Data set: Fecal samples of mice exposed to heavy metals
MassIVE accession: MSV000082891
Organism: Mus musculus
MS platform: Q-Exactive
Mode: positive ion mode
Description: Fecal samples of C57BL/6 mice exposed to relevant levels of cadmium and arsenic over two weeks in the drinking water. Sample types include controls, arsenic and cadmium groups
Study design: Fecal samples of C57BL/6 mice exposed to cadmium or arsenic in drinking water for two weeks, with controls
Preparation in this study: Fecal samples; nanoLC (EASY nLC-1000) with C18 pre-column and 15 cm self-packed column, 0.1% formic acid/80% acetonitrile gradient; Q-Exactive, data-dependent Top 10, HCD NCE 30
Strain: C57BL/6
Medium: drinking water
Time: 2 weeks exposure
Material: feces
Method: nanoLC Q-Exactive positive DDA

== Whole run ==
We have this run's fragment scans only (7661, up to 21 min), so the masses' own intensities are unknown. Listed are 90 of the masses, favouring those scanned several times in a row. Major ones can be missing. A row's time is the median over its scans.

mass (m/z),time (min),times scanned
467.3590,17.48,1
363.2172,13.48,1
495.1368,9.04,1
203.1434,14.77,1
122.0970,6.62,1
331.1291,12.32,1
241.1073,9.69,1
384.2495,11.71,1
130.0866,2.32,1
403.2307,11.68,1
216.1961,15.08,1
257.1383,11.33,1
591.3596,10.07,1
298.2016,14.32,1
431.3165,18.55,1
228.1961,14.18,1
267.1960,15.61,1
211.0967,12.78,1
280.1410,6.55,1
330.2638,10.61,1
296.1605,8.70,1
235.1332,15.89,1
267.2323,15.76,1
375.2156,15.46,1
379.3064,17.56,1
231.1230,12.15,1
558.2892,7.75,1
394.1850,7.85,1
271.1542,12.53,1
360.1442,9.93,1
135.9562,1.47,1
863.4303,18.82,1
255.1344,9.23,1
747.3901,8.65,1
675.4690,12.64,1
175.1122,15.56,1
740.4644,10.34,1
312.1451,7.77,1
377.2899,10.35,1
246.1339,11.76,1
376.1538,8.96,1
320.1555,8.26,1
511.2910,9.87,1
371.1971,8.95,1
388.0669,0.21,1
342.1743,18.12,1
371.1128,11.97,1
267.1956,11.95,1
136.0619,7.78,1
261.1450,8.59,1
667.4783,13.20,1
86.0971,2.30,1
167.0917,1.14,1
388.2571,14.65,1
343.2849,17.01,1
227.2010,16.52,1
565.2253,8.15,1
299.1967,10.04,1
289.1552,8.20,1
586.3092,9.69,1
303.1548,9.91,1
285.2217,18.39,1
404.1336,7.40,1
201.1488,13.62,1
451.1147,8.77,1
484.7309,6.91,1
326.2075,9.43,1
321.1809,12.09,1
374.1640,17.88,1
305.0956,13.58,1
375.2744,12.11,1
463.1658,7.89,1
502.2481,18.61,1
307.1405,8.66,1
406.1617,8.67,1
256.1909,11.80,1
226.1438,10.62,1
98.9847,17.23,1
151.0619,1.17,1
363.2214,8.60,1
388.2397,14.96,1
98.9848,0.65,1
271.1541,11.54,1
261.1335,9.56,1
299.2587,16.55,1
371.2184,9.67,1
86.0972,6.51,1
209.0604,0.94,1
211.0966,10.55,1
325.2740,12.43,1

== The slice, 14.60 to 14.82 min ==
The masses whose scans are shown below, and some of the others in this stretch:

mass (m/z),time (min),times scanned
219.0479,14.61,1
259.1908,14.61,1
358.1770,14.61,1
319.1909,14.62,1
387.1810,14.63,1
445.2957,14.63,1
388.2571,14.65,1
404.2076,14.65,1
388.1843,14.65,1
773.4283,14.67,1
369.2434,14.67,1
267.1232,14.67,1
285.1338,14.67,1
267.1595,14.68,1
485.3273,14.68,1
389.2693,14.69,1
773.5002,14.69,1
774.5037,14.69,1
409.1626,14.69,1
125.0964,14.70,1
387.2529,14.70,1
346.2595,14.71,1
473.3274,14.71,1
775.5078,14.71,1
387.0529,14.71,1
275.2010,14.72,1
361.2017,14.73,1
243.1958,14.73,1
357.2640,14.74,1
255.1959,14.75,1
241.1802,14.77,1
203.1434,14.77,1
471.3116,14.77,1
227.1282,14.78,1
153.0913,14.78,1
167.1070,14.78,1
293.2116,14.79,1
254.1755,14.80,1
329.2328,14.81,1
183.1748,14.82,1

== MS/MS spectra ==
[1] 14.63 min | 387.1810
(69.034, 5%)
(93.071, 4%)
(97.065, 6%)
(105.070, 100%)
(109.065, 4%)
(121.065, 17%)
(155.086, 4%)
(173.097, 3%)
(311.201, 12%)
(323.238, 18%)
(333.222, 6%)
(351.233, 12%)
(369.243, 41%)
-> [M+H]+ of C22H26O6; a weak lead is Cc1ccc(C2OC3COC(c4ccc(C)cc4)OC3C(C(O)CO)O2)cc1 or something close to it. (p = 0.51).
Ranked candidates for C22H26O6 [M+H]+: Cc1ccc(C2OC3COC(c4ccc(C)cc4)OC3C(C(O)CO)O2)cc1 38% | Cc1ccc(C2OCC(C(O)C(O)C3COC(c4ccc(C)cc4)O3)O2)cc1 4% | Cc1ccc(C2OCC(C3OC(c4ccc(C)cc4)OC3C(O)CO)O2)cc1 4% | none of these 54%
Peak assignments: 69.034 C4H5O+ | 97.065 C6H9O+ | 105.070 C8H9+ | 109.065 C7H9O+ | 121.065 C8H9O+

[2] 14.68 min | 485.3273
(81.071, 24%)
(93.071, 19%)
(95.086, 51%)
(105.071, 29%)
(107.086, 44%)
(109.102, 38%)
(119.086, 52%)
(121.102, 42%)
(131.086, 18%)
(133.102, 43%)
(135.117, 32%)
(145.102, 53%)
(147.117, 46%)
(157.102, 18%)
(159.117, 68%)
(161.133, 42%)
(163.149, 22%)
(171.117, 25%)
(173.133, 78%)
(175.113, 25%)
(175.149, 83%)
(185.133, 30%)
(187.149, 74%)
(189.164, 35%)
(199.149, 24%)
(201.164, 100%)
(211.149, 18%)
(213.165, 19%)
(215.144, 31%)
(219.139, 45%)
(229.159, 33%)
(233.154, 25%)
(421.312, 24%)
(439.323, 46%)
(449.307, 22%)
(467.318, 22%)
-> Level 3: related to the [M+H]+ ion of a known compound, C=C(C)C1CCC2(C(=O)O)CCC3(C)C(CCC4C5(C)CCC(=O)C(C)(C)C5C(O)CC43C)C12, with +O -H2 (+13.9793 Da). Ion C30H45O5+, neutral C30H44O5. Reads as CH2 oxidized to a carbonyl. The formula is firmer than the structure.
Peak assignments: 81.071 C6H9+ | 93.071 C7H9+ | 95.086 C7H11+ | 105.071 C8H9+ | 107.086 C8H11+ | 109.102 C8H13+ | 119.086 C9H11+ | 121.102 C9H13+ | 131.086 C10H11+ | 133.102 C10H13+ | 135.117 C10H15+ | 145.102 C11H13+ | 147.117 C11H15+ | 157.102 C12H13+ | 159.117 C12H15+ | 161.133 C12H17+ | 163.149 C12H19+ | 171.117 C13H15+ | 173.133 C13H17+ | 175.113 C12H15O+ | 175.149 C13H19+ | 185.133 C14H17+ | 187.149 C14H19+ | 189.164 C14H21+ | 199.149 C15H19+ | 201.164 C15H21+ | 213.165 C16H21+ | 215.144 C15H19O+ | 219.139 C14H19O2+ | 229.159 C16H21O+ | 233.154 C15H21O2+ | 421.312 C29H41O2+ loss of CH2O2 + H2O | 449.307 C30H41O3+ loss of 2 H2O | 467.318 C30H43O4+ loss of H2O

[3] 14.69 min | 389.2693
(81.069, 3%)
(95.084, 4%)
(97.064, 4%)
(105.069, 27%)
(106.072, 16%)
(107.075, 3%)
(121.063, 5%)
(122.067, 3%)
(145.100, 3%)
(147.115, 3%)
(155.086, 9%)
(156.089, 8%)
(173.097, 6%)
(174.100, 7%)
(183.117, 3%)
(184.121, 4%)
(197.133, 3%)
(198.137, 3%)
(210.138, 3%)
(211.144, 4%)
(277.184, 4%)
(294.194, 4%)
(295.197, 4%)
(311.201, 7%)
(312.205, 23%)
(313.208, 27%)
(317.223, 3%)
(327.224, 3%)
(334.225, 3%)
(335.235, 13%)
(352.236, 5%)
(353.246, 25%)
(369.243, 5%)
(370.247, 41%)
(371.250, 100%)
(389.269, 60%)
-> Composition C24H37O4+; not identified further. This scan alone may not settle the call.

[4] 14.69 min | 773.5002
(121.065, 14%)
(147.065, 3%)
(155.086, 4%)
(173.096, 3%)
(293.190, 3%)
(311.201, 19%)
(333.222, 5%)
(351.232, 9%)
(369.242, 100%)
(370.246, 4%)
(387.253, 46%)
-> Ion formula probably C48H69O8+.

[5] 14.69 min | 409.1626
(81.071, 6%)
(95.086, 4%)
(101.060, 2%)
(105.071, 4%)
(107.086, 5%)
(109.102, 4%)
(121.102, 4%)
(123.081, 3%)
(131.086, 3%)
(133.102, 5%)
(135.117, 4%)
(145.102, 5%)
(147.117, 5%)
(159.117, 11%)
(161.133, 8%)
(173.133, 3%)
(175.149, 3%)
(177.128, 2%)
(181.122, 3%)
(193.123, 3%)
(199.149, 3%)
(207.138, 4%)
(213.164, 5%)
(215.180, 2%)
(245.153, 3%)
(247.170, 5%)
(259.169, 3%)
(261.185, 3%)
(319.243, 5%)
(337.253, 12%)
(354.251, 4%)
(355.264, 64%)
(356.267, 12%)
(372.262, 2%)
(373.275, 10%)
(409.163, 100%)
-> Comes out with scan 1, and the two masses fit one molecule, C22H26O6, as [M+H]+ there and [M+Na]+ here. That would make the ion C22H26NaO6+.

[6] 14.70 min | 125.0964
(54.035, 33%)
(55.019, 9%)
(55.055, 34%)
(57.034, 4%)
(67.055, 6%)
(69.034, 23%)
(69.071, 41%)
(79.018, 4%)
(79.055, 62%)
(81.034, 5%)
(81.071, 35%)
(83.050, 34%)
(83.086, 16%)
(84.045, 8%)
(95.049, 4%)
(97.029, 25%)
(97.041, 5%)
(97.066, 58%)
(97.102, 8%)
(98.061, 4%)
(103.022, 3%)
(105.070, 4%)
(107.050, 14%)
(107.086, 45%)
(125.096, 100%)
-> Composition C8H13O+; not identified further. (p = 1.00).
Peak assignments: 55.019 C3H3O+ loss of C5H10 | 55.055 C4H7+ loss of C4H6O | 57.034 C3H5O+ loss of C5H8 | 67.055 C5H7+ loss of C3H6O | 69.034 C4H5O+ loss of C4H8 | 69.071 C5H9+ loss of C3H4O | 79.055 C6H7+ loss of C2H6O | 81.034 C5H5O+ loss of C3H8 | 81.071 C6H9+ loss of C2H4O | 83.050 C5H7O+ loss of C3H6 | 83.086 C6H11+ loss of C2H2O | 95.049 C6H7O+ loss of C2H6 | 97.066 C6H9O+ loss of C2H4 | 97.102 C7H13+ loss of CO | 107.086 C8H11+ loss of H2O | 125.096 precursor

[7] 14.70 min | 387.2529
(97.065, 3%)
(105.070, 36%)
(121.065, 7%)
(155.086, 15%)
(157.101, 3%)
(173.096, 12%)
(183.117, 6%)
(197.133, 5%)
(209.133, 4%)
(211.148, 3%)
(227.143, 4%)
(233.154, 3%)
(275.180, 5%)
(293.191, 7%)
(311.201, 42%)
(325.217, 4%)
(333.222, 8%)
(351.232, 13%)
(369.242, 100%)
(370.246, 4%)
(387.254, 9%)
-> Composition C24H35O4+; not identified further. (p = 1.00). Class: Steroids and steroid derivatives.
Peak assignments: 105.070 C8H9+ | 121.065 C8H9O+ | 155.086 C12H11+ | 173.096 C12H13O+ | 183.117 C14H15+ | 197.133 C15H17+ loss of C9H18O4 | 209.133 C16H17+ loss of C8H18O4 | 275.180 C21H23+ | 293.191 C21H25O+ | 311.201 C21H27O2+ loss of C3H8O2 | 325.217 C22H29O2+ loss of C2H6O2 | 333.222 C24H29O+ loss of 3 H2O | 351.232 C24H31O2+ loss of 2 H2O | 369.242 C24H33O3+ loss of H2O | 387.254 precursor

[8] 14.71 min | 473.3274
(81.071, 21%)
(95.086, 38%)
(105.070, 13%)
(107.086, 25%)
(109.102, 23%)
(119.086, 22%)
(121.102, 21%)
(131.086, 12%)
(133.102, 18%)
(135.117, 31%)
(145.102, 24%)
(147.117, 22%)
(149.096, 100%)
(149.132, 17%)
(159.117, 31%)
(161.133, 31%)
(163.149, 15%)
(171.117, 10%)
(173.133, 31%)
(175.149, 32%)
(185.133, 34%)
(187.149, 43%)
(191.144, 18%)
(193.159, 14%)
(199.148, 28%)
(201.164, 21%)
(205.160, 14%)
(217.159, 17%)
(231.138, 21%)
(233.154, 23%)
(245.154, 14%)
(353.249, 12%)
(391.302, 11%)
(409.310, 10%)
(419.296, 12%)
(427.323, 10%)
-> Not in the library, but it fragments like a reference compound (C=C(C)C1CCC2(C(=O)O)CCC3(C)C(CCC4C5(C)CCC(=O)C(C)(C)C5C(O)CC43C)C12) offset by +1.9793 = +O -CH2. Formula C29H44O5, [M+H]+. Treat the relationship as a lead only.
Peak assignments: 81.071 C6H9+ | 95.086 C7H11+ | 105.070 C8H9+ | 107.086 C8H11+ | 109.102 C8H13+ | 119.086 C9H11+ | 121.102 C9H13+ | 131.086 C10H11+ | 133.102 C10H13+ | 135.117 C10H15+ | 145.102 C11H13+ | 147.117 C11H15+ | 149.096 C10H13O+ | 149.132 C11H17+ | 159.117 C12H15+ | 161.133 C12H17+ | 163.149 C12H19+ | 171.117 C13H15+ | 173.133 C13H17+ | 175.149 C13H19+ | 185.133 C14H17+ | 187.149 C14H19+ | 191.144 C13H19O+ | 193.159 C13H21O+ | 199.148 C15H19+ | 201.164 C15H21+ | 205.160 C14H21O+ | 217.159 C15H21O+ | 233.154 C15H21O2+ | 391.302 C28H39O+ | 409.310 C28H41O2+ loss of CH2O2 + H2O

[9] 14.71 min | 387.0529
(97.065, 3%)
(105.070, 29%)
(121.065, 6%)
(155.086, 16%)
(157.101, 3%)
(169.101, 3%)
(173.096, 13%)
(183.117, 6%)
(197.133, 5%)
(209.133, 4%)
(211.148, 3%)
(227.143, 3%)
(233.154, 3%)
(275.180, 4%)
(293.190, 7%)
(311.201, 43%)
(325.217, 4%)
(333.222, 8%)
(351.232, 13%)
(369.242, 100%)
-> Fragments with one fitting formula: 155.086 C12H11+, 105.070 C8H9+. No confident formula. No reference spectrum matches.

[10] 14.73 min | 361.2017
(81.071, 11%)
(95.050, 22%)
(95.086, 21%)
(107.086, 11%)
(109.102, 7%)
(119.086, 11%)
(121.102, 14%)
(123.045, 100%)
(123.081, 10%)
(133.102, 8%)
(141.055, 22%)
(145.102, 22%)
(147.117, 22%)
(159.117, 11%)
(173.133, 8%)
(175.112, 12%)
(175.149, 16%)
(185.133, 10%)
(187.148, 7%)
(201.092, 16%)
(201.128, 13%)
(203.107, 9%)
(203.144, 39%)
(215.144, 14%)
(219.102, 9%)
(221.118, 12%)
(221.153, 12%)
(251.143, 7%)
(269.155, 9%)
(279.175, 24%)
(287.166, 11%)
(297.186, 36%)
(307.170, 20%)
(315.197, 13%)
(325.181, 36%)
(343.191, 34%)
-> Composition C21H29O5+; not identified further. (p = 1.00).
Peak assignments: 81.071 C6H9+ | 95.050 C6H7O+ | 95.086 C7H11+ | 107.086 C8H11+ | 109.102 C8H13+ | 119.086 C9H11+ | 121.102 C9H13+ | 123.045 C7H7O2+ | 123.081 C8H11O+ | 133.102 C10H13+ | 141.055 C7H9O3+ | 145.102 C11H13+ | 147.117 C11H15+ | 159.117 C12H15+ | 173.133 C13H17+ loss of C8H12O5 | 175.112 C12H15O+ loss of C9H14O4 | 175.149 C13H19+ loss of C8H10O5 | 185.133 C14H17+ loss of C7H12O5 | 187.148 C14H19+ loss of C7H10O5 | 201.092 C13H13O2+ loss of C8H16O3 | 201.128 C14H17O+ loss of C7H12O4 | 203.107 C13H15O2+ loss of C8H14O3 | 203.144 C14H19O+ loss of C7H10O4 | 215.144 C15H19O+ loss of C6H10O4 | 219.102 C13H15O3+ loss of C8H14O2 | 221.118 C13H17O3+ loss of C8H12O2 | 251.143 C18H19O+ | 269.155 C18H21O2+ loss of C3H8O3 | 279.175 C20H23O+ | 287.166 C18H23O3+ loss of C3H6O2 | 297.186 C20H25O2+ loss of CH2O2 + H2O | 307.170 C21H23O2+ loss of 3 H2O | 315.197 C20H27O3+ loss of CH2O2 | 325.181 C21H25O3+ loss of 2 H2O | 343.191 C21H27O4+ loss of H2O

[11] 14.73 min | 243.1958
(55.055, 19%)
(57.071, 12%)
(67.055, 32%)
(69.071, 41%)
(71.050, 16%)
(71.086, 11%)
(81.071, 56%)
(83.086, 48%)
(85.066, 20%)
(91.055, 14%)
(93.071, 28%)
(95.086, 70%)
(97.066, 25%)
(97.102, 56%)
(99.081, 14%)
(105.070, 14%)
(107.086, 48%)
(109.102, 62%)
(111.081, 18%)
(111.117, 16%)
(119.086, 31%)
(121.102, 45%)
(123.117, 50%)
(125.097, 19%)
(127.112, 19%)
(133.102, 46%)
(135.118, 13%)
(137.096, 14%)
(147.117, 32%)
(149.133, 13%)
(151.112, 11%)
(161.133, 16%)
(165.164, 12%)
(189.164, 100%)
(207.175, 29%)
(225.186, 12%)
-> Likely formula C14H26O3 ([M+H]+, ion C14H27O3+). This scan alone may not settle the call. (p = 0.87).
Peak assignments: 55.055 C4H7+ loss of C10H20O3 | 57.071 C4H9+ loss of C10H18O3 | 67.055 C5H7+ loss of C9H20O3 | 69.071 C5H9+ loss of C9H18O3 | 71.050 C4H7O+ loss of C10H20O2 | 71.086 C5H11+ loss of C9H16O3 | 81.071 C6H9+ loss of C8H18O3 | 83.086 C6H11+ loss of C8H16O3 | 85.066 C5H9O+ loss of C9H18O2 | 91.055 C7H7+ | 93.071 C7H9+ | 95.086 C7H11+ loss of C7H16O3 | 97.066 C6H9O+ loss of C8H18O2 | 97.102 C7H13+ loss of C7H14O3 | 99.081 C6H11O+ loss of C8H16O2 | 105.070 C8H9+ | 107.086 C8H11+ | 109.102 C8H13+ loss of C6H14O3 | 111.081 C7H11O+ loss of C7H16O2 | 111.117 C8H15+ loss of C6H12O3 | 119.086 C9H11+ | 121.102 C9H13+ | 123.117 C9H15+ loss of C5H12O3 | 125.097 C8H13O+ loss of C6H14O2 | 127.112 C8H15O+ loss of C6H12O2 | 133.102 C10H13+ | 147.117 C11H15+ | 149.133 C11H17+ | 161.133 C12H17+ | 165.164 C12H21+ loss of C2H6O3 | 189.164 C14H21+ loss of 3 H2O | 207.175 C14H23O+ loss of 2 H2O | 225.186 C14H25O2+ loss of H2O

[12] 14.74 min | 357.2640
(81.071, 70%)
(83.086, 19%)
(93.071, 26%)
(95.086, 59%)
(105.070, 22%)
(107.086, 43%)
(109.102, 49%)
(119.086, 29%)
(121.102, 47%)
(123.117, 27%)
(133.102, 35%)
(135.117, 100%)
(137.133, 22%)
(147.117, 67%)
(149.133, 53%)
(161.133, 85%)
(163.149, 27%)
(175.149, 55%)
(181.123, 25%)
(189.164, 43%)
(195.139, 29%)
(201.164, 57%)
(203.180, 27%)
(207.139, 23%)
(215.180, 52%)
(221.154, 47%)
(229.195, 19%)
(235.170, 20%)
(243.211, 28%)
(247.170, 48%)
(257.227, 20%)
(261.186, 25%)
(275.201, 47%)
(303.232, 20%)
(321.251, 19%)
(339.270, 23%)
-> Ion formula probably C20H37O5+. (p = 0.56).
Peak assignments: 81.071 C6H9+ | 83.086 C6H11+ | 93.071 C7H9+ | 95.086 C7H11+ | 105.070 C8H9+ | 107.086 C8H11+ | 109.102 C8H13+ | 119.086 C9H11+ | 121.102 C9H13+ | 123.117 C9H15+ | 133.102 C10H13+ | 135.117 C10H15+ | 137.133 C10H17+ | 147.117 C11H15+ | 149.133 C11H17+ | 161.133 C12H17+ | 163.149 C12H19+ loss of C8H18O5 | 175.149 C13H19+ | 181.123 C11H17O2+ loss of C9H20O3 | 189.164 C14H21+ | 195.139 C12H19O2+ loss of C8H18O3 | 229.195 C17H25+ | 243.211 C18H27+ | 257.227 C19H29+ | 261.186 C17H25O2+ | 275.201 C18H27O2+ | 303.232 C20H31O2+ loss of 3 H2O

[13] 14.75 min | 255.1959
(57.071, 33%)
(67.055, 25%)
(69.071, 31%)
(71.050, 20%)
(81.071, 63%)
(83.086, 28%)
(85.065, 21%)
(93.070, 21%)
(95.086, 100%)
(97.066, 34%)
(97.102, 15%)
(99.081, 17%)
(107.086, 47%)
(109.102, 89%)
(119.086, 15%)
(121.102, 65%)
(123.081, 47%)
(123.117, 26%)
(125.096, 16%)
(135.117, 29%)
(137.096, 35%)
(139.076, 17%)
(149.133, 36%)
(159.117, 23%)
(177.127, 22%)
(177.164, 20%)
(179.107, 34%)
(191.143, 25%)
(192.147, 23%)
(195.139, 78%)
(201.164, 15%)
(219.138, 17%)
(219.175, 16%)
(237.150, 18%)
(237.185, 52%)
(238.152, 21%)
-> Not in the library, but it fragments like b-Caryophyllene oxide (C=C1CCC2OC2(C)CCC2C1CC2(C)C) offset by +34.0055 = +H2O2. That gives C15H26O3 ([M+H]+). The formula is firmer than the structure.
Peak assignments: 57.071 C4H9+ loss of C11H18O3 | 67.055 C5H7+ loss of C10H20O3 | 69.071 C5H9+ loss of C10H18O3 | 71.050 C4H7O+ loss of C11H20O2 | 81.071 C6H9+ loss of C9H18O3 | 83.086 C6H11+ loss of C9H16O3 | 85.065 C5H9O+ loss of C10H18O2 | 93.070 C7H9+ loss of C8H18O3 | 95.086 C7H11+ loss of C8H16O3 | 97.066 C6H9O+ loss of C9H18O2 | 97.102 C7H13+ loss of C8H14O3 | 107.086 C8H11+ loss of C7H16O3 | 109.102 C8H13+ loss of C7H14O3 | 119.086 C9H11+ | 121.102 C9H13+ loss of C6H14O3 | 123.081 C8H11O+ loss of C7H16O2 | 123.117 C9H15+ loss of C6H12O3 | 125.096 C8H13O+ loss of C7H14O2 | 135.117 C10H15+ loss of C5H12O3 | 137.096 C9H13O+ loss of C6H14O2 | 139.076 C8H11O2+ loss of C7H16O | 149.133 C11H17+ loss of C4H10O3 | 159.117 C12H15+ | 177.164 C13H21+ loss of C2H6O3 | 195.139 C12H19O2+ loss of C3H8O | 237.185 C15H25O2+ loss of H2O

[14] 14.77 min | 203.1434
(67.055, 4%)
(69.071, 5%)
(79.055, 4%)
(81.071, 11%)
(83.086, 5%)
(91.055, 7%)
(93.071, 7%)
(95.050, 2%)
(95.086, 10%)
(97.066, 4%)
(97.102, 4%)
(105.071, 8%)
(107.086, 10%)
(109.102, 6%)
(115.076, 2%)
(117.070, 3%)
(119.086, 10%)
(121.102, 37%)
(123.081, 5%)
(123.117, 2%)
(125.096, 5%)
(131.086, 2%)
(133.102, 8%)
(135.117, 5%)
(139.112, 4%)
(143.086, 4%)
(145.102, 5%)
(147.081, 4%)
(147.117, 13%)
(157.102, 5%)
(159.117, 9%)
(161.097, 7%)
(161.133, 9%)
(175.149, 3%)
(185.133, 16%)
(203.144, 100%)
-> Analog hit: Sclareolide | CC1(C)CCCC2(C)C1CCC1(C)OC(=O)CC12 | [M+H-H2O]+ | delta -30.0470 | -C2H6. Ion formula C14H19O+. The scaffold is a hypothesis.
Peak assignments: 67.055 C5H7+ loss of C9H12O | 69.071 C5H9+ loss of C9H10O | 79.055 C6H7+ loss of C8H12O | 81.071 C6H9+ loss of C8H10O | 83.086 C6H11+ loss of C8H8O | 91.055 C7H7+ loss of C7H12O | 93.071 C7H9+ loss of C7H10O | 95.050 C6H7O+ loss of C8H12 | 95.086 C7H11+ loss of C7H8O | 97.066 C6H9O+ loss of C8H10 | 105.071 C8H9+ loss of C6H10O | 107.086 C8H11+ loss of C6H8O | 109.102 C8H13+ loss of C6H6O | 117.070 C9H9+ loss of C5H10O | 119.086 C9H11+ loss of C5H8O | 121.102 C9H13+ loss of C5H6O | 123.081 C8H11O+ loss of C6H8 | 123.117 C9H15+ loss of C5H4O | 125.096 C8H13O+ loss of C6H6 | 131.086 C10H11+ loss of C4H8O | 133.102 C10H13+ loss of C4H6O | 135.117 C10H15+ loss of C4H4O | 143.086 C11H11+ loss of C3H8O | 145.102 C11H13+ loss of C3H6O | 147.081 C10H11O+ loss of C4H8 | 147.117 C11H15+ loss of C3H4O | 157.102 C12H13+ loss of C2H6O | 159.117 C12H15+ loss of C2H4O | 161.097 C11H13O+ loss of C3H6 | 161.133 C12H17+ loss of C2H2O | 175.149 C13H19+ loss of CO | 185.133 C14H17+ loss of H2O | 203.144 precursor

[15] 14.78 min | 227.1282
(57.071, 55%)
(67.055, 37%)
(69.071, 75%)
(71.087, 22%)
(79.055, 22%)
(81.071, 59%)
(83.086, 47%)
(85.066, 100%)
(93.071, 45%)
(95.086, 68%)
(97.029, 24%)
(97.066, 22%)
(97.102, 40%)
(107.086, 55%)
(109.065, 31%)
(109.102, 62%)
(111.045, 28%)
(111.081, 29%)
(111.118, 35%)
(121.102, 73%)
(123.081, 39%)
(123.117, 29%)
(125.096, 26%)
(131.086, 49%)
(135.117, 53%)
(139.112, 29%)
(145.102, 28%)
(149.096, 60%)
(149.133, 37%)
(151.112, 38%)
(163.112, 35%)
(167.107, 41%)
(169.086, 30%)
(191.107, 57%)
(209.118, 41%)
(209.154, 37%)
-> Composition C12H19O4+; not identified further. (p = 1.00).
Peak assignments: 57.071 C4H9+ loss of C8H10O4 | 67.055 C5H7+ loss of C7H12O4 | 69.071 C5H9+ loss of C7H10O4 | 71.087 C5H11+ loss of C7H8O4 | 79.055 C6H7+ loss of C6H12O4 | 81.071 C6H9+ loss of C6H10O4 | 83.086 C6H11+ loss of C6H8O4 | 85.066 C5H9O+ loss of C7H10O3 | 93.071 C7H9+ loss of C5H10O4 | 95.086 C7H11+ loss of C5H8O4 | 97.029 C5H5O2+ loss of C7H14O2 | 97.066 C6H9O+ loss of C6H10O3 | 97.102 C7H13+ loss of C5H6O4 | 107.086 C8H11+ loss of C4H8O4 | 109.065 C7H9O+ loss of C5H10O3 | 109.102 C8H13+ loss of C4H6O4 | 111.045 C6H7O2+ loss of C6H12O2 | 111.081 C7H11O+ loss of C5H8O3 | 111.118 C8H15+ loss of C4H4O4 | 121.102 C9H13+ loss of C3H6O4 | 123.081 C8H11O+ loss of C4H8O3 | 123.117 C9H15+ loss of C3H4O4 | 125.096 C8H13O+ loss of C4H6O3 | 131.086 C10H11+ | 135.117 C10H15+ loss of C2H4O4 | 139.112 C9H15O+ loss of C3H4O3 | 145.102 C11H13+ | 149.096 C10H13O+ loss of C2H6O3 | 149.133 C11H17+ loss of CH2O4 | 151.112 C10H15O+ loss of C2H4O3 | 163.112 C11H15O+ loss of CH2O2 + H2O | 167.107 C10H15O2+ loss of C2H4O2 | 169.086 C9H13O3+ loss of C3H6O | 191.107 C12H15O2+ loss of 2 H2O | 209.118 C12H17O3+ loss of H2O

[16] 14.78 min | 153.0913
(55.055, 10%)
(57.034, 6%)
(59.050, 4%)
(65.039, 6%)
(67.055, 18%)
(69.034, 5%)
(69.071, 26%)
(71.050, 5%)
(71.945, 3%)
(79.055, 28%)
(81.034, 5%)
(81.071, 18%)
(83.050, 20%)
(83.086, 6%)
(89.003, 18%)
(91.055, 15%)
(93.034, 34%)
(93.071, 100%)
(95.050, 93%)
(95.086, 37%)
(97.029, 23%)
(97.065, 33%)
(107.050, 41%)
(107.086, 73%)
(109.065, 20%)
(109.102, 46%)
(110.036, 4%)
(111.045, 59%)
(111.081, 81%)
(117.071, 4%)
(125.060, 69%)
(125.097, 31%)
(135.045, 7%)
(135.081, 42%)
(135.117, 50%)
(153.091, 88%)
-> Composition C9H13O2+; not identified further. (p = 1.00).
Peak assignments: 55.055 C4H7+ loss of C5H6O2 | 57.034 C3H5O+ loss of C6H8O | 65.039 C5H5+ loss of C4H8O2 | 67.055 C5H7+ loss of C4H6O2 | 69.034 C4H5O+ loss of C5H8O | 69.071 C5H9+ loss of C4H4O2 | 71.050 C4H7O+ loss of C5H6O | 79.055 C6H7+ loss of C3H6O2 | 81.034 C5H5O+ loss of C4H8O | 81.071 C6H9+ loss of C3H4O2 | 83.050 C5H7O+ loss of C4H6O | 83.086 C6H11+ loss of C3H2O2 | 91.055 C7H7+ loss of C2H6O2 | 93.034 C6H5O+ loss of C3H8O | 93.071 C7H9+ loss of C2H4O2 | 95.050 C6H7O+ loss of C3H6O | 95.086 C7H11+ loss of C2H2O2 | 97.029 C5H5O2+ loss of C4H8 | 97.065 C6H9O+ loss of C3H4O | 107.050 C7H7O+ loss of C2H6O | 107.086 C8H11+ loss of CH2O2 | 109.065 C7H9O+ loss of C2H4O | 109.102 C8H13+ loss of CO2 | 111.045 C6H7O2+ loss of C3H6 | 111.081 C7H11O+ loss of C2H2O | 125.060 C7H9O2+ loss of C2H4 | 125.097 C8H13O+ loss of CO | 135.081 C9H11O+ loss of H2O | 153.091 precursor

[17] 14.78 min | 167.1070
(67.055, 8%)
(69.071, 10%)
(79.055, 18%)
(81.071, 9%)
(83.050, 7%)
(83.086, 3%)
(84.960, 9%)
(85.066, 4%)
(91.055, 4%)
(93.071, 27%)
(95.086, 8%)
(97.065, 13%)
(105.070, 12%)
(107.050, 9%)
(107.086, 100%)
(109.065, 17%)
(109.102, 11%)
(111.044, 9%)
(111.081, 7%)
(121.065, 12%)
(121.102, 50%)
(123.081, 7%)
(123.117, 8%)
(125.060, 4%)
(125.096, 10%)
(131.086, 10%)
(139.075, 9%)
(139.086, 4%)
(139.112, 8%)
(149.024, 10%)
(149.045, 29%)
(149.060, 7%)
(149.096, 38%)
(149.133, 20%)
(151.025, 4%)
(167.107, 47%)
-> Composition C10H15O2+; not identified further. (p = 1.00).
Peak assignments: 67.055 C5H7+ loss of C5H8O2 | 69.071 C5H9+ loss of C5H6O2 | 79.055 C6H7+ loss of C4H8O2 | 81.071 C6H9+ loss of C4H6O2 | 83.050 C5H7O+ loss of C5H8O | 85.066 C5H9O+ loss of C5H6O | 91.055 C7H7+ loss of C3H8O2 | 93.071 C7H9+ loss of C3H6O2 | 95.086 C7H11+ loss of C3H4O2 | 97.065 C6H9O+ loss of C4H6O | 105.070 C8H9+ loss of C2H6O2 | 107.050 C7H7O+ loss of C3H8O | 107.086 C8H11+ loss of C2H4O2 | 109.065 C7H9O+ loss of C3H6O | 109.102 C8H13+ loss of C2H2O2 | 111.044 C6H7O2+ loss of C4H8 | 111.081 C7H11O+ loss of C3H4O | 121.065 C8H9O+ loss of C2H6O | 121.102 C9H13+ loss of CH2O2 | 123.081 C8H11O+ loss of C2H4O | 123.117 C9H15+ loss of CO2 | 125.096 C8H13O+ loss of C2H2O | 131.086 C10H11+ loss of 2 H2O | 139.075 C8H11O2+ loss of C2H4 | 139.112 C9H15O+ loss of CO | 149.096 C10H13O+ loss of H2O | 167.107 precursor

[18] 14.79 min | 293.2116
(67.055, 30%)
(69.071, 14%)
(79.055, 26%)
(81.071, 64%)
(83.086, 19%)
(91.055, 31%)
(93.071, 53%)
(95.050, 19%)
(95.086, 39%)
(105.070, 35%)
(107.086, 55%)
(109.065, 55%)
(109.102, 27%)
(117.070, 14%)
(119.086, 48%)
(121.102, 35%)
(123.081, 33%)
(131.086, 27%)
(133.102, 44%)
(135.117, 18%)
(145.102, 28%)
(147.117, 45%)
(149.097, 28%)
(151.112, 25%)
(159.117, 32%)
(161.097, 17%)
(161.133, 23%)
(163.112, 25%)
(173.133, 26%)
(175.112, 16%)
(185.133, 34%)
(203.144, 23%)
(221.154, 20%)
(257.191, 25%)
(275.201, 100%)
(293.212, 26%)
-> Composition C18H29O3+; not identified further. (p = 1.00).
Peak assignments: 67.055 C5H7+ | 69.071 C5H9+ | 79.055 C6H7+ | 81.071 C6H9+ | 83.086 C6H11+ | 91.055 C7H7+ | 93.071 C7H9+ | 95.050 C6H7O+ loss of C12H22O2 | 95.086 C7H11+ loss of C11H18O3 | 105.070 C8H9+ loss of C10H20O3 | 107.086 C8H11+ loss of C10H18O3 | 109.065 C7H9O+ loss of C11H20O2 | 109.102 C8H13+ loss of C10H16O3 | 117.070 C9H9+ loss of C9H20O3 | 119.086 C9H11+ loss of C9H18O3 | 121.102 C9H13+ loss of C9H16O3 | 123.081 C8H11O+ loss of C10H18O2 | 131.086 C10H11+ loss of C8H18O3 | 133.102 C10H13+ loss of C8H16O3 | 135.117 C10H15+ loss of C8H14O3 | 145.102 C11H13+ loss of C7H16O3 | 147.117 C11H15+ loss of C7H14O3 | 149.097 C10H13O+ loss of C8H16O2 | 151.112 C10H15O+ loss of C8H14O2 | 159.117 C12H15+ loss of C6H14O3 | 161.097 C11H13O+ loss of C7H16O2 | 161.133 C12H17+ loss of C6H12O3 | 163.112 C11H15O+ loss of C7H14O2 | 173.133 C13H17+ loss of C5H12O3 | 175.112 C12H15O+ loss of C6H14O2 | 203.144 C14H19O+ loss of C4H10O2 | 221.154 C14H21O2+ loss of C4H8O | 257.191 C18H25O+ loss of 2 H2O | 275.201 C18H27O2+ loss of H2O | 293.212 precursor

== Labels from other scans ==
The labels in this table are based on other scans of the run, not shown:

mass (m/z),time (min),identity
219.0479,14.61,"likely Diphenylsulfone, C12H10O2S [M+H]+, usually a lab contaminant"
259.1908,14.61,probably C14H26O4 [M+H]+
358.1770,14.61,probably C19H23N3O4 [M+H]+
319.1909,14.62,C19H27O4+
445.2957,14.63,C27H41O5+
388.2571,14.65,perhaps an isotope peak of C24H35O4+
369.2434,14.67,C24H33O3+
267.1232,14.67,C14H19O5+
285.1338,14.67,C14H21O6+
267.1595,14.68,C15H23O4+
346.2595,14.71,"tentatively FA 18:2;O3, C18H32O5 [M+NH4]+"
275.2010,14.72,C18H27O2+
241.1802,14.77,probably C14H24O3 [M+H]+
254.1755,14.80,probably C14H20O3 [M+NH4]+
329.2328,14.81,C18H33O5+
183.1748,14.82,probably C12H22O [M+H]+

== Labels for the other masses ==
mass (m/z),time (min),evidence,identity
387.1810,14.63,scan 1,"tentatively Cc1ccc(C2OC3COC(c4ccc(C)cc4)OC3C(C(O)CO)O2)cc1 or an isomer, C22H26O6 [M+H]+"
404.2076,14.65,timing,probably [M+NH4]+ of the molecule that gives 387.1810 (C22H26O6)
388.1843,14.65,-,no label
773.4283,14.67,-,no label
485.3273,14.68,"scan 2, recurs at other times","probably C30H44O5 [M+H]+ (perhaps background, or a peak's tail)"
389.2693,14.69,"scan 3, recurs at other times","probably C24H37O4+ (perhaps background, or a peak's tail)"
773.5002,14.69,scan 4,tentatively C48H69O8+
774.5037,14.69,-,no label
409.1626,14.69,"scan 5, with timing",probably [M+Na]+ of the molecule that gives 387.1810 (C22H26O6)
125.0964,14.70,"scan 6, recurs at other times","C8H13O+ (perhaps background, or a peak's tail)"
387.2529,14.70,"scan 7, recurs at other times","C24H35O4+ (perhaps background, or a peak's tail)"
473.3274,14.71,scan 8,probably C29H44O5 [M+H]+
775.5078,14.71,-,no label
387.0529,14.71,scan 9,no label
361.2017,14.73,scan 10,C21H29O5+
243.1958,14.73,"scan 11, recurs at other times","probably C14H26O3 [M+H]+ (perhaps background, or a peak's tail)"
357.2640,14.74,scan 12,tentatively C20H37O5+
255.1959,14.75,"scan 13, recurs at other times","probably C15H26O3 [M+H]+ (perhaps background, or a peak's tail)"
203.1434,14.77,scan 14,C14H19O+
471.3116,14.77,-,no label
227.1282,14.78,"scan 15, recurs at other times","C12H19O4+ (perhaps background, or a peak's tail)"
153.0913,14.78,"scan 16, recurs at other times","C9H13O2+ (perhaps background, or a peak's tail)"
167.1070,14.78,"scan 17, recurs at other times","C10H15O2+ (perhaps background, or a peak's tail)"
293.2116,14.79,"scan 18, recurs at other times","C18H29O3+ (perhaps background, or a peak's tail)"

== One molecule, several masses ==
- At 14.63 min, 3 masses probably come from one molecule, tentatively Cc1ccc(C2OC3COC(c4ccc(C)cc4)OC3C(C(O)CO)O2)cc1 or an isomer (C22H26O6): 387.1810 [M+H]+, 409.1626 [M+Na]+ and 404.2076 [M+NH4]+.